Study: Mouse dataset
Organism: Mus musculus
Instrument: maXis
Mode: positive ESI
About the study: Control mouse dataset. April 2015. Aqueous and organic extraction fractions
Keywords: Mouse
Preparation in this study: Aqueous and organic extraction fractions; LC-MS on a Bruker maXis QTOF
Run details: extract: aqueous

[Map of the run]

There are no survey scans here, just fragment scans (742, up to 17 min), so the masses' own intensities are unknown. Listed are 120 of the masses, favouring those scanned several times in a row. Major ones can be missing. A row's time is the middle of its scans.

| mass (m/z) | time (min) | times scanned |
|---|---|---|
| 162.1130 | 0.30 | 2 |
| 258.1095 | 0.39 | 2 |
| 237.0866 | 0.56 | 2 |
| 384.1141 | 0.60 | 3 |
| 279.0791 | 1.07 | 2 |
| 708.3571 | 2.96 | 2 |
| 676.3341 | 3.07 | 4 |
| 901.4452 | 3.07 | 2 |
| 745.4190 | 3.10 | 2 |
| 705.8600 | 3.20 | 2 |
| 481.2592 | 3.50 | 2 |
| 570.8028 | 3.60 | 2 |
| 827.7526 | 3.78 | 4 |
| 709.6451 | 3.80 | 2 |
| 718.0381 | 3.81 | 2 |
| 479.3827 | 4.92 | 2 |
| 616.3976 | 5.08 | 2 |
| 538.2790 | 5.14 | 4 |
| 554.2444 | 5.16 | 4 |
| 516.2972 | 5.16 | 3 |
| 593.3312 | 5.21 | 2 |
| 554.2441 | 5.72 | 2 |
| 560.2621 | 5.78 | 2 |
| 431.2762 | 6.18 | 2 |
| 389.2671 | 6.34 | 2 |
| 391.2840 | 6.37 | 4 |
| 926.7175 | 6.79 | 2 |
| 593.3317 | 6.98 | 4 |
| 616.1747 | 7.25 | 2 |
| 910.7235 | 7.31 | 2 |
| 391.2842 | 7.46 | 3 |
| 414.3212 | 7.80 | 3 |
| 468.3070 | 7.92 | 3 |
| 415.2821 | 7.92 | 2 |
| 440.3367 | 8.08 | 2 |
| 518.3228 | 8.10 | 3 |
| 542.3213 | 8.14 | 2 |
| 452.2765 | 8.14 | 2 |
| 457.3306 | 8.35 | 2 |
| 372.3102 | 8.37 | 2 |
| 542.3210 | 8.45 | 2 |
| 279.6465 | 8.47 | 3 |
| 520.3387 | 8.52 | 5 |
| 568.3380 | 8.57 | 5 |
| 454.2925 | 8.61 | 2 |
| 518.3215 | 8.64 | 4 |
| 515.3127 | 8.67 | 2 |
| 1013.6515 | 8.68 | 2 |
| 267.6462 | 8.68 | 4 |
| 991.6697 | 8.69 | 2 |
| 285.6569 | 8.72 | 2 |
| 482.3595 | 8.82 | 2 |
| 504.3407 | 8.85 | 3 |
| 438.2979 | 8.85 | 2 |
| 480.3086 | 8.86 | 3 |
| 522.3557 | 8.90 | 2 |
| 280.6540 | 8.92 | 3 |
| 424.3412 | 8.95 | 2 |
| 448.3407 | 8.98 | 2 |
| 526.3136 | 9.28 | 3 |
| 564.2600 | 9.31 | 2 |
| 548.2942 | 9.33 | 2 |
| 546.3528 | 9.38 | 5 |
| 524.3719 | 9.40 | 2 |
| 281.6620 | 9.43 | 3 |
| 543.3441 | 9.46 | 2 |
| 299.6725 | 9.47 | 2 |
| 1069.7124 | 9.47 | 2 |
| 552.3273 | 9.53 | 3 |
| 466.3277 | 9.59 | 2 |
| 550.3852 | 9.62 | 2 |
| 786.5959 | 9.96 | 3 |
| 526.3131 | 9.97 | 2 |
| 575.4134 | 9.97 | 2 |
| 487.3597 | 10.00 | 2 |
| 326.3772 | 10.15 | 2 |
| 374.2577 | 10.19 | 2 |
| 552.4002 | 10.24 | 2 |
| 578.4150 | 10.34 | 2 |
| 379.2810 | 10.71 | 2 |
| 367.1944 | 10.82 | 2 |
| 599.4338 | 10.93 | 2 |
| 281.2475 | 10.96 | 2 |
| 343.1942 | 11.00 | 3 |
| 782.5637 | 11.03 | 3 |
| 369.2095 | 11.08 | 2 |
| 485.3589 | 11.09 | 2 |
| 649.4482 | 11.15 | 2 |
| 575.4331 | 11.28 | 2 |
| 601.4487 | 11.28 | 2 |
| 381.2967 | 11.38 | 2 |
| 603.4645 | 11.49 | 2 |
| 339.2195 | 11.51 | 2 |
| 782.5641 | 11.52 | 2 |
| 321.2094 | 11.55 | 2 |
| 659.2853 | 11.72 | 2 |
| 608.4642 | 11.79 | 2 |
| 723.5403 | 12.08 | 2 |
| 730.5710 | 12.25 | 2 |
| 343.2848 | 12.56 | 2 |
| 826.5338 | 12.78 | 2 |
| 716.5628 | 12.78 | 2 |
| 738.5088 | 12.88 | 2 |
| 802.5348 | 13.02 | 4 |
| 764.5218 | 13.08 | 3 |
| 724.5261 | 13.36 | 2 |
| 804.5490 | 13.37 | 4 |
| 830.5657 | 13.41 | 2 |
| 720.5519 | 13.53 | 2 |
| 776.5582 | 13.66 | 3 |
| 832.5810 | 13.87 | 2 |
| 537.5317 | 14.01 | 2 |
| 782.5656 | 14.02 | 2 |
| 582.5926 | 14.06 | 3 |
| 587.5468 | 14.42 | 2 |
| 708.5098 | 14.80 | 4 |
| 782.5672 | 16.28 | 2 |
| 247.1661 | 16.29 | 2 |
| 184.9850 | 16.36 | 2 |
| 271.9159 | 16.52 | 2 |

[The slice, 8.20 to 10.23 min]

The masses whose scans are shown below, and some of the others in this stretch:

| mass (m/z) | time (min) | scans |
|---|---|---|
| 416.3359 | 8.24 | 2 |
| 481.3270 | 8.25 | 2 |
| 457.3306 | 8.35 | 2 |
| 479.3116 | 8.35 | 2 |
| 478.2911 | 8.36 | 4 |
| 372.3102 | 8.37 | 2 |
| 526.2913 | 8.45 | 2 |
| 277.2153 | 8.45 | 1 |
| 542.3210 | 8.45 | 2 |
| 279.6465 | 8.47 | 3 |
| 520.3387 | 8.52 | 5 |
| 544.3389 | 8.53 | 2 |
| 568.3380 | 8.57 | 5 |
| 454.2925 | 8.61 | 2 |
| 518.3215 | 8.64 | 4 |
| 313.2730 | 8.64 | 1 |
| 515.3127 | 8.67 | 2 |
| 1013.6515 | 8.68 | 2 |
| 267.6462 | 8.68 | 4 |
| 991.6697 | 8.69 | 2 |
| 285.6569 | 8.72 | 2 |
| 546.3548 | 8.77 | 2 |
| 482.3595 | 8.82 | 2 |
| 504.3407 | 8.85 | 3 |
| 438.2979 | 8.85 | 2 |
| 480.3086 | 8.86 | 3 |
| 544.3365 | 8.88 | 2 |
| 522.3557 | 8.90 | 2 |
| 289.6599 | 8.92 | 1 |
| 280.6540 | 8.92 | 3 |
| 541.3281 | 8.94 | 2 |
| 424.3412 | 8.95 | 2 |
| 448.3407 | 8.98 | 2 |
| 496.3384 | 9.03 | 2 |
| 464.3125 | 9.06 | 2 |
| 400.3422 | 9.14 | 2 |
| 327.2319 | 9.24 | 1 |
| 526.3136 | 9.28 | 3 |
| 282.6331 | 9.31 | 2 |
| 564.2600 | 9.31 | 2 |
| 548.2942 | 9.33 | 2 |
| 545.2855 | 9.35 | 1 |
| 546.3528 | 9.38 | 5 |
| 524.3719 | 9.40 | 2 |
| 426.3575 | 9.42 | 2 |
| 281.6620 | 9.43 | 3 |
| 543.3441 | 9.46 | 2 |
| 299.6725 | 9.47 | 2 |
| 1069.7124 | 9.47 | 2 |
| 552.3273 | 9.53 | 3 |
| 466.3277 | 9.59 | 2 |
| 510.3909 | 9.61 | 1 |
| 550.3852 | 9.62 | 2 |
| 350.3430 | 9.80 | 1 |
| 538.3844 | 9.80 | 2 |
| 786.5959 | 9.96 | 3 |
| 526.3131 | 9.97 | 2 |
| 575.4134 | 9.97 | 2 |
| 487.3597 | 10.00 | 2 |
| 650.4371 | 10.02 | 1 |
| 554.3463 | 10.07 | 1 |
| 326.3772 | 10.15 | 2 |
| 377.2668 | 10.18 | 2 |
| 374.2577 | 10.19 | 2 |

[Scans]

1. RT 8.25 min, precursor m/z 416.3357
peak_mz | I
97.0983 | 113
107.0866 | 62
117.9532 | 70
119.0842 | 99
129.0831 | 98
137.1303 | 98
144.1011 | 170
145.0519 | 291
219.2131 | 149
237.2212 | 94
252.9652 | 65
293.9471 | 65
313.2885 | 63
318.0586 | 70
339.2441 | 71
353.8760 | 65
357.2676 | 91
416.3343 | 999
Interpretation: Unassigned.

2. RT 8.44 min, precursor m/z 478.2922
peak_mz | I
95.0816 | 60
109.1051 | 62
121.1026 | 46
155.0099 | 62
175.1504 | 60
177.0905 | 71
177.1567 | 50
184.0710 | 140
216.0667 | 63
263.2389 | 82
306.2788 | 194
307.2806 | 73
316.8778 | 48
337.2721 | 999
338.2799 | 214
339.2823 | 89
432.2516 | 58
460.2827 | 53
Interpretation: The ion is C23H45NO7P+. Estimated probability 0.99. Likely class: Glycerophospholipids.
Assigned peaks:
- 155.0099: C3H8O5P+
- 177.0905: C11H13O2+
- 306.2788: C20H36NO+
- 337.2721: C21H37O3+
- 338.2799: C17H41NO3P+
- 432.2516: C21H39NO6P+ (C2H6O lost)
- 460.2827: C23H43NO6P+ (H2O lost)

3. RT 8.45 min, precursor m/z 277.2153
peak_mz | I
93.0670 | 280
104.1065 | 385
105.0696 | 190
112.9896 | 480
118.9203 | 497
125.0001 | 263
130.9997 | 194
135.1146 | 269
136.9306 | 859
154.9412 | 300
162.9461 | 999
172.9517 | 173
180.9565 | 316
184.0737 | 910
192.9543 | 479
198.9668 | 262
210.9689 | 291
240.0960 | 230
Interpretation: Small ions: 105.0696 C8H9+.

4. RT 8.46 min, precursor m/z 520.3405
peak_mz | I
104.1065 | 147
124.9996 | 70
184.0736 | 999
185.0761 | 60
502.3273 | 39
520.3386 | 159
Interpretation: Level 3: LPC 18:2 | C26H50NO7P | [M+H]+. Double-bond position and branching are not determined.
Assigned peaks:
- 104.1065: C5H14NO+
- 124.9996: C2H6O4P+
- 520.3386: C26H51NO7P+ (precursor)

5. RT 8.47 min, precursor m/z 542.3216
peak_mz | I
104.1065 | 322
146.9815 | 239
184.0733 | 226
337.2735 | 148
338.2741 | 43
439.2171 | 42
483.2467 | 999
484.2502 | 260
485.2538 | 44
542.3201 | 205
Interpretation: Appears at about the same time as scan 4, and together they fit one molecule, C26H50NO7P, as [M+H]+ there and [M+Na]+ here. That would make the ion C26H50NNaO7P+.
Assigned peaks:
- 104.1065: C5H14NO+
- 146.9815: C2H5NaO4P+
- 337.2735: C21H37O3+
- 439.2171: C21H37NaO6P+
- 483.2467: C23H41NaO7P+ (C3H9N lost)
- 542.3201: C26H50NNaO7P+ (precursor)

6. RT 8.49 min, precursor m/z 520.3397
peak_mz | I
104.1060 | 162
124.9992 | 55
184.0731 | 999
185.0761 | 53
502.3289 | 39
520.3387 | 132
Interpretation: [M+H]+ of LPC 18:2, C26H50NO7P (rule-based lipid annotation).
Assigned peaks:
- 104.1060: C5H14NO+
- 124.9992: C2H6O4P+
- 520.3387: C26H51NO7P+ (precursor)

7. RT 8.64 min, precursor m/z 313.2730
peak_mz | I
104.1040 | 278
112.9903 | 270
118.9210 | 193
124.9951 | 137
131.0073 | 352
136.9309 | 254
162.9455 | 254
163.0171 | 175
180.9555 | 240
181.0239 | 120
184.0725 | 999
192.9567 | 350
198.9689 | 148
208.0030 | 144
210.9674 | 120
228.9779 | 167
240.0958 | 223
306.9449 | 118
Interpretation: No confident match or formula.

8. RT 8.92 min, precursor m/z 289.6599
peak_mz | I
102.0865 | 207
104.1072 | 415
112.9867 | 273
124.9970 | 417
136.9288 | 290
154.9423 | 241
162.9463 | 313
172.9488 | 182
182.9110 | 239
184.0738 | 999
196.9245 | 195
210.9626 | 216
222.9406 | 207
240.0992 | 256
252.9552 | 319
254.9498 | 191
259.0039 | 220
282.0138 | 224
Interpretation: Not annotated.

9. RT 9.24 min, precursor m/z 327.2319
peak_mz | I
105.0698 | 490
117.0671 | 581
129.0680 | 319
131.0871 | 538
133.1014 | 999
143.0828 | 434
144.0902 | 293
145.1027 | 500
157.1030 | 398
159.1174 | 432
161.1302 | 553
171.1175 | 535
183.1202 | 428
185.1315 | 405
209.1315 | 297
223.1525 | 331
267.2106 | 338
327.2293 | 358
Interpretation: The ion is C22H31O2+.

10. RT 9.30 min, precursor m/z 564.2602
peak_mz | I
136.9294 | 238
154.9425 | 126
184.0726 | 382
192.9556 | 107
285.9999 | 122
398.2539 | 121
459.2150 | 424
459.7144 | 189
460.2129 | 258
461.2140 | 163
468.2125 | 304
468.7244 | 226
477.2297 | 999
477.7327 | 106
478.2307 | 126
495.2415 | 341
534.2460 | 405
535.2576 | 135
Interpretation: Precursor loses CH2O to 534.2460.

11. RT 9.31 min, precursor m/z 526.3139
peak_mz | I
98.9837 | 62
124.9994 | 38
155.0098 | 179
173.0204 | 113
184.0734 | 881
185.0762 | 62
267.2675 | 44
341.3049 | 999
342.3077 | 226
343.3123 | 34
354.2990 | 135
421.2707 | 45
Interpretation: A weak lead: LPS 18:0, C24H48NO9P, [M+H]+. Estimated probability 0.57.
Assigned peaks:
- 98.9837: H4O4P+
- 155.0098: C3H8O5P+
- 173.0204: C3H10O6P+
- 267.2675: C18H35O+
- 341.3049: C21H41O3+
- 354.2990: C21H40NO3+
- 421.2707: C21H42O6P+

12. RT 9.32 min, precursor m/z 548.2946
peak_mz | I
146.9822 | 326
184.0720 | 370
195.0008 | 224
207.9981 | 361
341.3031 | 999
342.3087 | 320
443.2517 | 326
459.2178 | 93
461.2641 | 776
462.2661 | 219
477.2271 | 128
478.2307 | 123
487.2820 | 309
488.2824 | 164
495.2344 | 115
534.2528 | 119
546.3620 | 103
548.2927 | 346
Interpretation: Comes out with scan 11, and the two masses fit one molecule, C24H48NO9P, as [M+H]+ there and [M+Na]+ here. A weak lead: LPS 18:0, C24H48NO9P, [M+Na]+. Estimated probability 0.62.
Assigned peaks:
- 195.0008: C3H9NaO6P+
- 341.3031: C21H41O3+
- 548.2927: C24H48NNaO9P+ (precursor)

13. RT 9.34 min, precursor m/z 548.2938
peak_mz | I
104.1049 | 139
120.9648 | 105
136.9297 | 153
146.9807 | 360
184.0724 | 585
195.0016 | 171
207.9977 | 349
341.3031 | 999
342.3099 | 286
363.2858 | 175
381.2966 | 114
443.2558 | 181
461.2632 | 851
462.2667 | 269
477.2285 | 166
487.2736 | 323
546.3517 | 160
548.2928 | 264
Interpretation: Appears at about the same time as scan 11, and the two masses fit one molecule, C24H48NO9P, as [M+H]+ there and [M+Na]+ here. A weak lead: LPS 18:0, C24H48NO9P, [M+Na]+. Estimated probability 0.62.
Assigned peaks:
- 146.9807: C2H5NaO4P+
- 195.0016: C3H9NaO6P+
- 207.9977: C3H8NNaO6P+
- 341.3031: C21H41O3+
- 342.3099: C22H41NNa+
- 548.2928: C24H48NNaO9P+ (precursor)

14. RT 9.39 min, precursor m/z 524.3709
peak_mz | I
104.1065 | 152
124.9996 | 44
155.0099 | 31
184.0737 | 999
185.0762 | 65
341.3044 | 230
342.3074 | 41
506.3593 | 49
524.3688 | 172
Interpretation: lysophosphatidylcholine; LPC 18:0; C26H54NO7P; [M+H]+.
Assigned peaks:
- 104.1065: C5H14NO+
- 124.9996: C2H6O4P+
- 341.3044: C21H41O3+
- 506.3593: C26H53NO6P+ (H2O lost)
- 524.3688: C26H55NO7P+ (precursor)

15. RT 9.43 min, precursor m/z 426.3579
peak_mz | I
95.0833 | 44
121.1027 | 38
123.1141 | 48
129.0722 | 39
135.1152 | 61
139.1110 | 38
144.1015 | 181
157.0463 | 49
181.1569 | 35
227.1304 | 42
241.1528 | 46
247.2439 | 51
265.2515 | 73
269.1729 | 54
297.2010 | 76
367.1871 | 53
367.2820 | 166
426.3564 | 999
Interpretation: The ion is C25H48NO4+.

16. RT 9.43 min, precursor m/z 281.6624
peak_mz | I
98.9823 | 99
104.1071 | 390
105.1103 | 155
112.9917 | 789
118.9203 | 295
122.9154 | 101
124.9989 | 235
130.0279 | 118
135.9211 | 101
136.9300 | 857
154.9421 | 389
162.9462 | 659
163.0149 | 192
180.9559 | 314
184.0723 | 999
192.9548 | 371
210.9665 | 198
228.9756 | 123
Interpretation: Likely inorganic or metal-containing ion. This scan alone may not settle the call. Estimated probability 0.78.

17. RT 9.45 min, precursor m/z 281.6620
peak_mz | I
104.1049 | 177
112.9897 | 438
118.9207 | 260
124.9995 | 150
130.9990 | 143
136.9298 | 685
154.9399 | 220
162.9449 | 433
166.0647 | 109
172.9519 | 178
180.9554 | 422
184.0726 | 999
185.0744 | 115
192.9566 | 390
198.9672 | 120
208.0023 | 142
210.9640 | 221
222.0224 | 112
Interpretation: Likely inorganic or metal-containing ion. This scan alone may not settle the call. Estimated probability 0.77.

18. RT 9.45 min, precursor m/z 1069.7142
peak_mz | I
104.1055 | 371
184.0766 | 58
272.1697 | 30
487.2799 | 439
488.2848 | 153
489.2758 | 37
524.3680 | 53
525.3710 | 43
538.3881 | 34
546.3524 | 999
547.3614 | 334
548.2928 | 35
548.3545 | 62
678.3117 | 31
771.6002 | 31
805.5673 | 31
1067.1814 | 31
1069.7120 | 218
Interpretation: Appears at about the same time as scan 14, and the two masses fit one molecule, C26H54NO7P, as [M+H]+ there and [2M+Na]+ here. The ion is then C52H108N2NaO14P2+.

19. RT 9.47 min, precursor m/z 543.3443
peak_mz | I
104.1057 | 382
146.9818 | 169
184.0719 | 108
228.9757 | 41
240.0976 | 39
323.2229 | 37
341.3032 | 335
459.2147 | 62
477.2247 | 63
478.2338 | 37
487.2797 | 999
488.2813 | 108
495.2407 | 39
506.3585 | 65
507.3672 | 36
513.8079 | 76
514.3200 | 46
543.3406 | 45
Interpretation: Precursor loses C4H8 to 487.2797. Small ions: 104.1057 C5H14NO+. Often a marker: 104.1057 (choline); isomers are possible.

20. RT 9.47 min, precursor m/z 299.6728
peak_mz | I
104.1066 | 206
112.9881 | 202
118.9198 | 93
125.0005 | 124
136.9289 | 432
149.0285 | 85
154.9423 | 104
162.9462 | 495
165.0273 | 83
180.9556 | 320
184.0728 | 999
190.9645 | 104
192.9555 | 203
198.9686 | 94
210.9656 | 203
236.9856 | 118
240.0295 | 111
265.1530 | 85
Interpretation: Likely inorganic or metal-containing ion. Estimated probability 0.80.

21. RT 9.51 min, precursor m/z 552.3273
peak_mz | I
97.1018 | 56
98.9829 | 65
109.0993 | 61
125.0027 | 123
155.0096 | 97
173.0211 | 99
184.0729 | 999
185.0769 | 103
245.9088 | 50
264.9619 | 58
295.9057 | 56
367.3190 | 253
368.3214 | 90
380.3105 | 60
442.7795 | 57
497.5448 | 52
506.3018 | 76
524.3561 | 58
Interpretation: Tentative composition C26H51NO9P+. Estimated probability 0.59.
Possible structures for C26H50NO9P [M+H]+ (probability):
- CCCCCCCCC=CCCCCCCCC(=O)OCC(COCC)OP(=O)(O)OCC(N)C(=O)O (0.20)
- none of these (0.80)
Assigned peaks:
- 97.1018: C7H13+
- 98.9829: H4O4P+
- 155.0096: C3H8O5P+
- 367.3190: C23H43O3+

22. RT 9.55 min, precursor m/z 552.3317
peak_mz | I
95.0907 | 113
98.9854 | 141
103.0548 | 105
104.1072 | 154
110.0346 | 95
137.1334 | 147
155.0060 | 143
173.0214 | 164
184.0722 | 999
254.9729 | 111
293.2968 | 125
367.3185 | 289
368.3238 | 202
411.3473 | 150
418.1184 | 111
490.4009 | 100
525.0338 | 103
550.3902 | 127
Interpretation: Tentative composition C26H51NO9P+. This scan alone may not settle the call. Estimated probability 0.71.
Assigned peaks:
- 103.0548: C8H7+
- 104.1072: C5H14NO+
- 367.3185: C23H43O3+
- 411.3473: C25H47O4+

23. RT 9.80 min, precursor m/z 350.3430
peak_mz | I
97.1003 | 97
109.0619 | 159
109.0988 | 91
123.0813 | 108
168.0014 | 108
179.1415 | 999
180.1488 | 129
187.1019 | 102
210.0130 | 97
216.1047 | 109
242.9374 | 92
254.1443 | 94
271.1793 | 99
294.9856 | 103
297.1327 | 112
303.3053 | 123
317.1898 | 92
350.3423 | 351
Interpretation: Small ions: 97.1003 C7H13+. Candidate ion formulas, none certain: C23H44NO+ 0.23.

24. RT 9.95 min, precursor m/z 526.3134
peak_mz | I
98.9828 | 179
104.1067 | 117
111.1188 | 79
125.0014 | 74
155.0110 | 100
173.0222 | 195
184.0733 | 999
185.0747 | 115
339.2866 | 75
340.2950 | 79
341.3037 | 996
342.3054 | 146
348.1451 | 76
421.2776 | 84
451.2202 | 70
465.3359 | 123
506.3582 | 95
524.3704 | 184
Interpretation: A weak lead: LPS 18:0, C24H48NO9P, [M+H]+. Estimated probability 0.54.
Assigned peaks:
- 98.9828: H4O4P+
- 104.1067: C5H14NO+
- 339.2866: C21H39O3+
- 341.3037: C21H41O3+

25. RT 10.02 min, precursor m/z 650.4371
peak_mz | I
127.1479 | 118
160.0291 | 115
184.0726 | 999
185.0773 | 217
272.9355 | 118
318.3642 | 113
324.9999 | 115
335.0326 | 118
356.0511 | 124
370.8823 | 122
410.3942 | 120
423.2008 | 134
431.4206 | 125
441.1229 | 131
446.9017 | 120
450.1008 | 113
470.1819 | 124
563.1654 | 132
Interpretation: Probably PC 25:1;O, C33H64NO9P, as [M+H]+.

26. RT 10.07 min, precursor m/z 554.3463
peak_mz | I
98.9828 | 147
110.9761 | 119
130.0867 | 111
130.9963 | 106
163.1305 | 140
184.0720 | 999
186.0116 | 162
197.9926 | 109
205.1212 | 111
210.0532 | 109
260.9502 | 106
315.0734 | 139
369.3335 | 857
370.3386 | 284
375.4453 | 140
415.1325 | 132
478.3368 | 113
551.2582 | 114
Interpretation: Probably LPS 20:0, C26H52NO9P, as [M+H]+. This scan alone may not settle the call. Estimated probability 0.75.
Assigned peaks:
- 98.9828: H4O4P+
- 130.0867: C6H12NO2+
- 130.9963: C4H3O5+
- 197.9926: C7H5NO4P+
- 205.1212: C13H17O2+
- 369.3335: C23H45O3+

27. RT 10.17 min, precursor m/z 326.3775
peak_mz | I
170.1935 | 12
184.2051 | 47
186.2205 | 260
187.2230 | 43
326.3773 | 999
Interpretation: Tentatively Didecyl-dimethylammonium, CCCCCCCCCC[N+](C)(C)CCCCCCCCCC or a related isomer (C22H48N, [M]+). Estimated probability 0.58. Likely class: Organonitrogen compounds.
Assigned peaks:
- 184.2051: C12H26N+
- 186.2205: C12H28N+
- 326.3773: C22H48N+ (precursor)

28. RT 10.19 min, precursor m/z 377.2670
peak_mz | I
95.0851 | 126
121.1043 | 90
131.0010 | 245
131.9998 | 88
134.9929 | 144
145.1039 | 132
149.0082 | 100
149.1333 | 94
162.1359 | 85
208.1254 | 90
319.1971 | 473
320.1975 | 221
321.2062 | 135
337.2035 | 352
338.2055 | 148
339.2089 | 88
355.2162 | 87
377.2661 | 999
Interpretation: Tentative composition C23H37O4+. Much of the strong signal is not assigned to this ion.

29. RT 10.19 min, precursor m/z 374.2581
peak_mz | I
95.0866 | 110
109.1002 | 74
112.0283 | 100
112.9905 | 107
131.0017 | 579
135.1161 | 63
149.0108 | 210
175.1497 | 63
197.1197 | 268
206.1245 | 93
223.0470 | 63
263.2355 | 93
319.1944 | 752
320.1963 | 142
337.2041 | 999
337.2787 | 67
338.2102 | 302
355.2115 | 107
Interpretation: Small ions: 135.1161 C10H15+, 109.1002 C8H13+.

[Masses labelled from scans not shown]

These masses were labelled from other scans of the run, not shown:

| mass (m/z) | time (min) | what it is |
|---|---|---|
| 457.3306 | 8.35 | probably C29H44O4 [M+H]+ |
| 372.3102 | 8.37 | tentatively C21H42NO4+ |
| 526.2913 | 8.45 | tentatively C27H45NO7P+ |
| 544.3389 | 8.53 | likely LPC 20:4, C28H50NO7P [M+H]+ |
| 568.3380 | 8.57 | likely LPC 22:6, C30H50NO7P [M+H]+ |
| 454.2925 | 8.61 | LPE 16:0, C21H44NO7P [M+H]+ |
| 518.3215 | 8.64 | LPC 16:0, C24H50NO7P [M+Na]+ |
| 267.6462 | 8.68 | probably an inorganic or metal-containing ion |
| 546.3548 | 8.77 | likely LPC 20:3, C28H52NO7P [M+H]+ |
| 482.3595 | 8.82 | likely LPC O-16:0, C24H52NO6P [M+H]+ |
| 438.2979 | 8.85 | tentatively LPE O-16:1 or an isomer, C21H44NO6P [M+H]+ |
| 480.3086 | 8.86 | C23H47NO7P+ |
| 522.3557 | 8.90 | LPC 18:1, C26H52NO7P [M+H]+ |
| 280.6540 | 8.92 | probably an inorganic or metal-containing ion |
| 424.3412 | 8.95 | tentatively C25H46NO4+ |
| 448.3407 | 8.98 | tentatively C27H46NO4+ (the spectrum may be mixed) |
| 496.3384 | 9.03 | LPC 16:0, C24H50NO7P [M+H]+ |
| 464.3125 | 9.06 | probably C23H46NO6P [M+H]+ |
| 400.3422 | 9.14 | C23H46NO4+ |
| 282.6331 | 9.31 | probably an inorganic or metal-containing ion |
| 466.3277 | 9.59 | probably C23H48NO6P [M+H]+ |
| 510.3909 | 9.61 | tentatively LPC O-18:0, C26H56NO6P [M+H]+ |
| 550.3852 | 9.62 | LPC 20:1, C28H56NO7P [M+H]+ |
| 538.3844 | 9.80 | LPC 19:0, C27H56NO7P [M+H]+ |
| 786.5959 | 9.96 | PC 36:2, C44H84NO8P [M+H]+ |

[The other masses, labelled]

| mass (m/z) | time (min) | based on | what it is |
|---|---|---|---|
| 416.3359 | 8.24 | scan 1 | unknown |
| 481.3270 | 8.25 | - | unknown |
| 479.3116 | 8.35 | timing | probably [M+Na]+ of the molecule that gives 457.3306 (C29H44O4) |
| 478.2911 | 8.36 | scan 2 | C23H45NO7P+ |
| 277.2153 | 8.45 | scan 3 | unknown |
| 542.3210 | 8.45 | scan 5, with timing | probably [M+Na]+ of the molecule that gives 520.3387 (LPC 18:2) |
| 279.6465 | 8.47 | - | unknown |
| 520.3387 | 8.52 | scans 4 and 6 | LPC 18:2, C26H50NO7P [M+H]+ |
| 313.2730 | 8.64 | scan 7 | unknown |
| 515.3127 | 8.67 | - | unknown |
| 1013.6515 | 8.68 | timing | probably [2M+Na]+ of the molecule that gives 518.3215 (LPC 16:0) |
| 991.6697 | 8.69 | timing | probably [2M+H]+ of the molecule that gives 518.3215 (LPC 16:0) |
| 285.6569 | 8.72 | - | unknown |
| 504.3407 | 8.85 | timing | probably [M+Na]+ of the molecule that gives 482.3595 (likely LPC O-16:0) |
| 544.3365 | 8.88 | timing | probably [M+Na]+ of the molecule that gives 522.3557 (LPC 18:1) |
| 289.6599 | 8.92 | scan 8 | unknown |
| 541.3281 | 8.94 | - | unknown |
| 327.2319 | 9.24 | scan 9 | probably C22H31O2+ |
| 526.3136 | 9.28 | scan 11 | tentatively LPS 18:0, C24H48NO9P [M+H]+ |
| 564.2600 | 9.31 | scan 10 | unknown |
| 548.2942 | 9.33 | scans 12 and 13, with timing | probably [M+Na]+ of the molecule that gives 526.3136 (tentatively LPS 18:0) |
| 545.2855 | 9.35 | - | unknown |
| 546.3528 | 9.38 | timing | probably [M+Na]+ of the molecule that gives 524.3719 (LPC 18:0) |
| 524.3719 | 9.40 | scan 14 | LPC 18:0, C26H54NO7P [M+H]+ |
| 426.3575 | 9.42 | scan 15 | probably C25H48NO4+ |
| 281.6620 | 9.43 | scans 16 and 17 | probably an inorganic or metal-containing ion |
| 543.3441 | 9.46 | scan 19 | unknown |
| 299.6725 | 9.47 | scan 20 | probably an inorganic or metal-containing ion |
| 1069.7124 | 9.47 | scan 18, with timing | probably [2M+Na]+ of the molecule that gives 524.3719 (LPC 18:0) |
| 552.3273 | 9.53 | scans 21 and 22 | tentatively C26H51NO9P+ |
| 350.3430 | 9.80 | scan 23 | unknown |
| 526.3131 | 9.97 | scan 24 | tentatively LPS 18:0, C24H48NO9P [M+H]+ |
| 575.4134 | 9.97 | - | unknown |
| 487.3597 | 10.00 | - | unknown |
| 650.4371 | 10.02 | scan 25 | likely PC 25:1;O, C33H64NO9P [M+H]+ |
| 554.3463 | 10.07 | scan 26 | likely LPS 20:0, C26H52NO9P [M+H]+ |
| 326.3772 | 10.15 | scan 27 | tentatively Didecyl-dimethylammonium or an isomer, C22H48N [M]+, usually a lab contaminant |
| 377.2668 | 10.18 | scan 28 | tentatively C23H37O4+ (the spectrum may be mixed) |
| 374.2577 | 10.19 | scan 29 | unknown |

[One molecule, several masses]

- At 8.35 min, 2 masses probably come from one molecule, C29H44O4: 457.3306 [M+H]+ and 479.3116 [M+Na]+.
- At 8.52 min, 2 masses probably come from one molecule, LPC 18:2 (C26H50NO7P): 520.3387 [M+H]+ and 542.3210 [M+Na]+.
- At 8.64 min, 3 masses probably come from one molecule, LPC 16:0 (C24H50NO7P): 518.3215 [M+Na]+, 991.6697 [2M+H]+ and 1013.6515 [2M+Na]+.
- At 8.82 min, 2 masses probably come from one molecule, likely LPC O-16:0 (C24H52NO6P): 482.3595 [M+H]+ and 504.3407 [M+Na]+.
- At 8.90 min, 2 masses probably come from one molecule, LPC 18:1 (C26H52NO7P): 522.3557 [M+H]+ and 544.3365 [M+Na]+.
- At 9.28 min, 2 masses probably come from one molecule, tentatively LPS 18:0 (C24H48NO9P): 526.3136 [M+H]+ and 548.2942 [M+Na]+.
- At 9.40 min, 3 masses probably come from one molecule, LPC 18:0 (C26H54NO7P): 524.3719 [M+H]+, 546.3528 [M+Na]+ and 1069.7124 [2M+Na]+.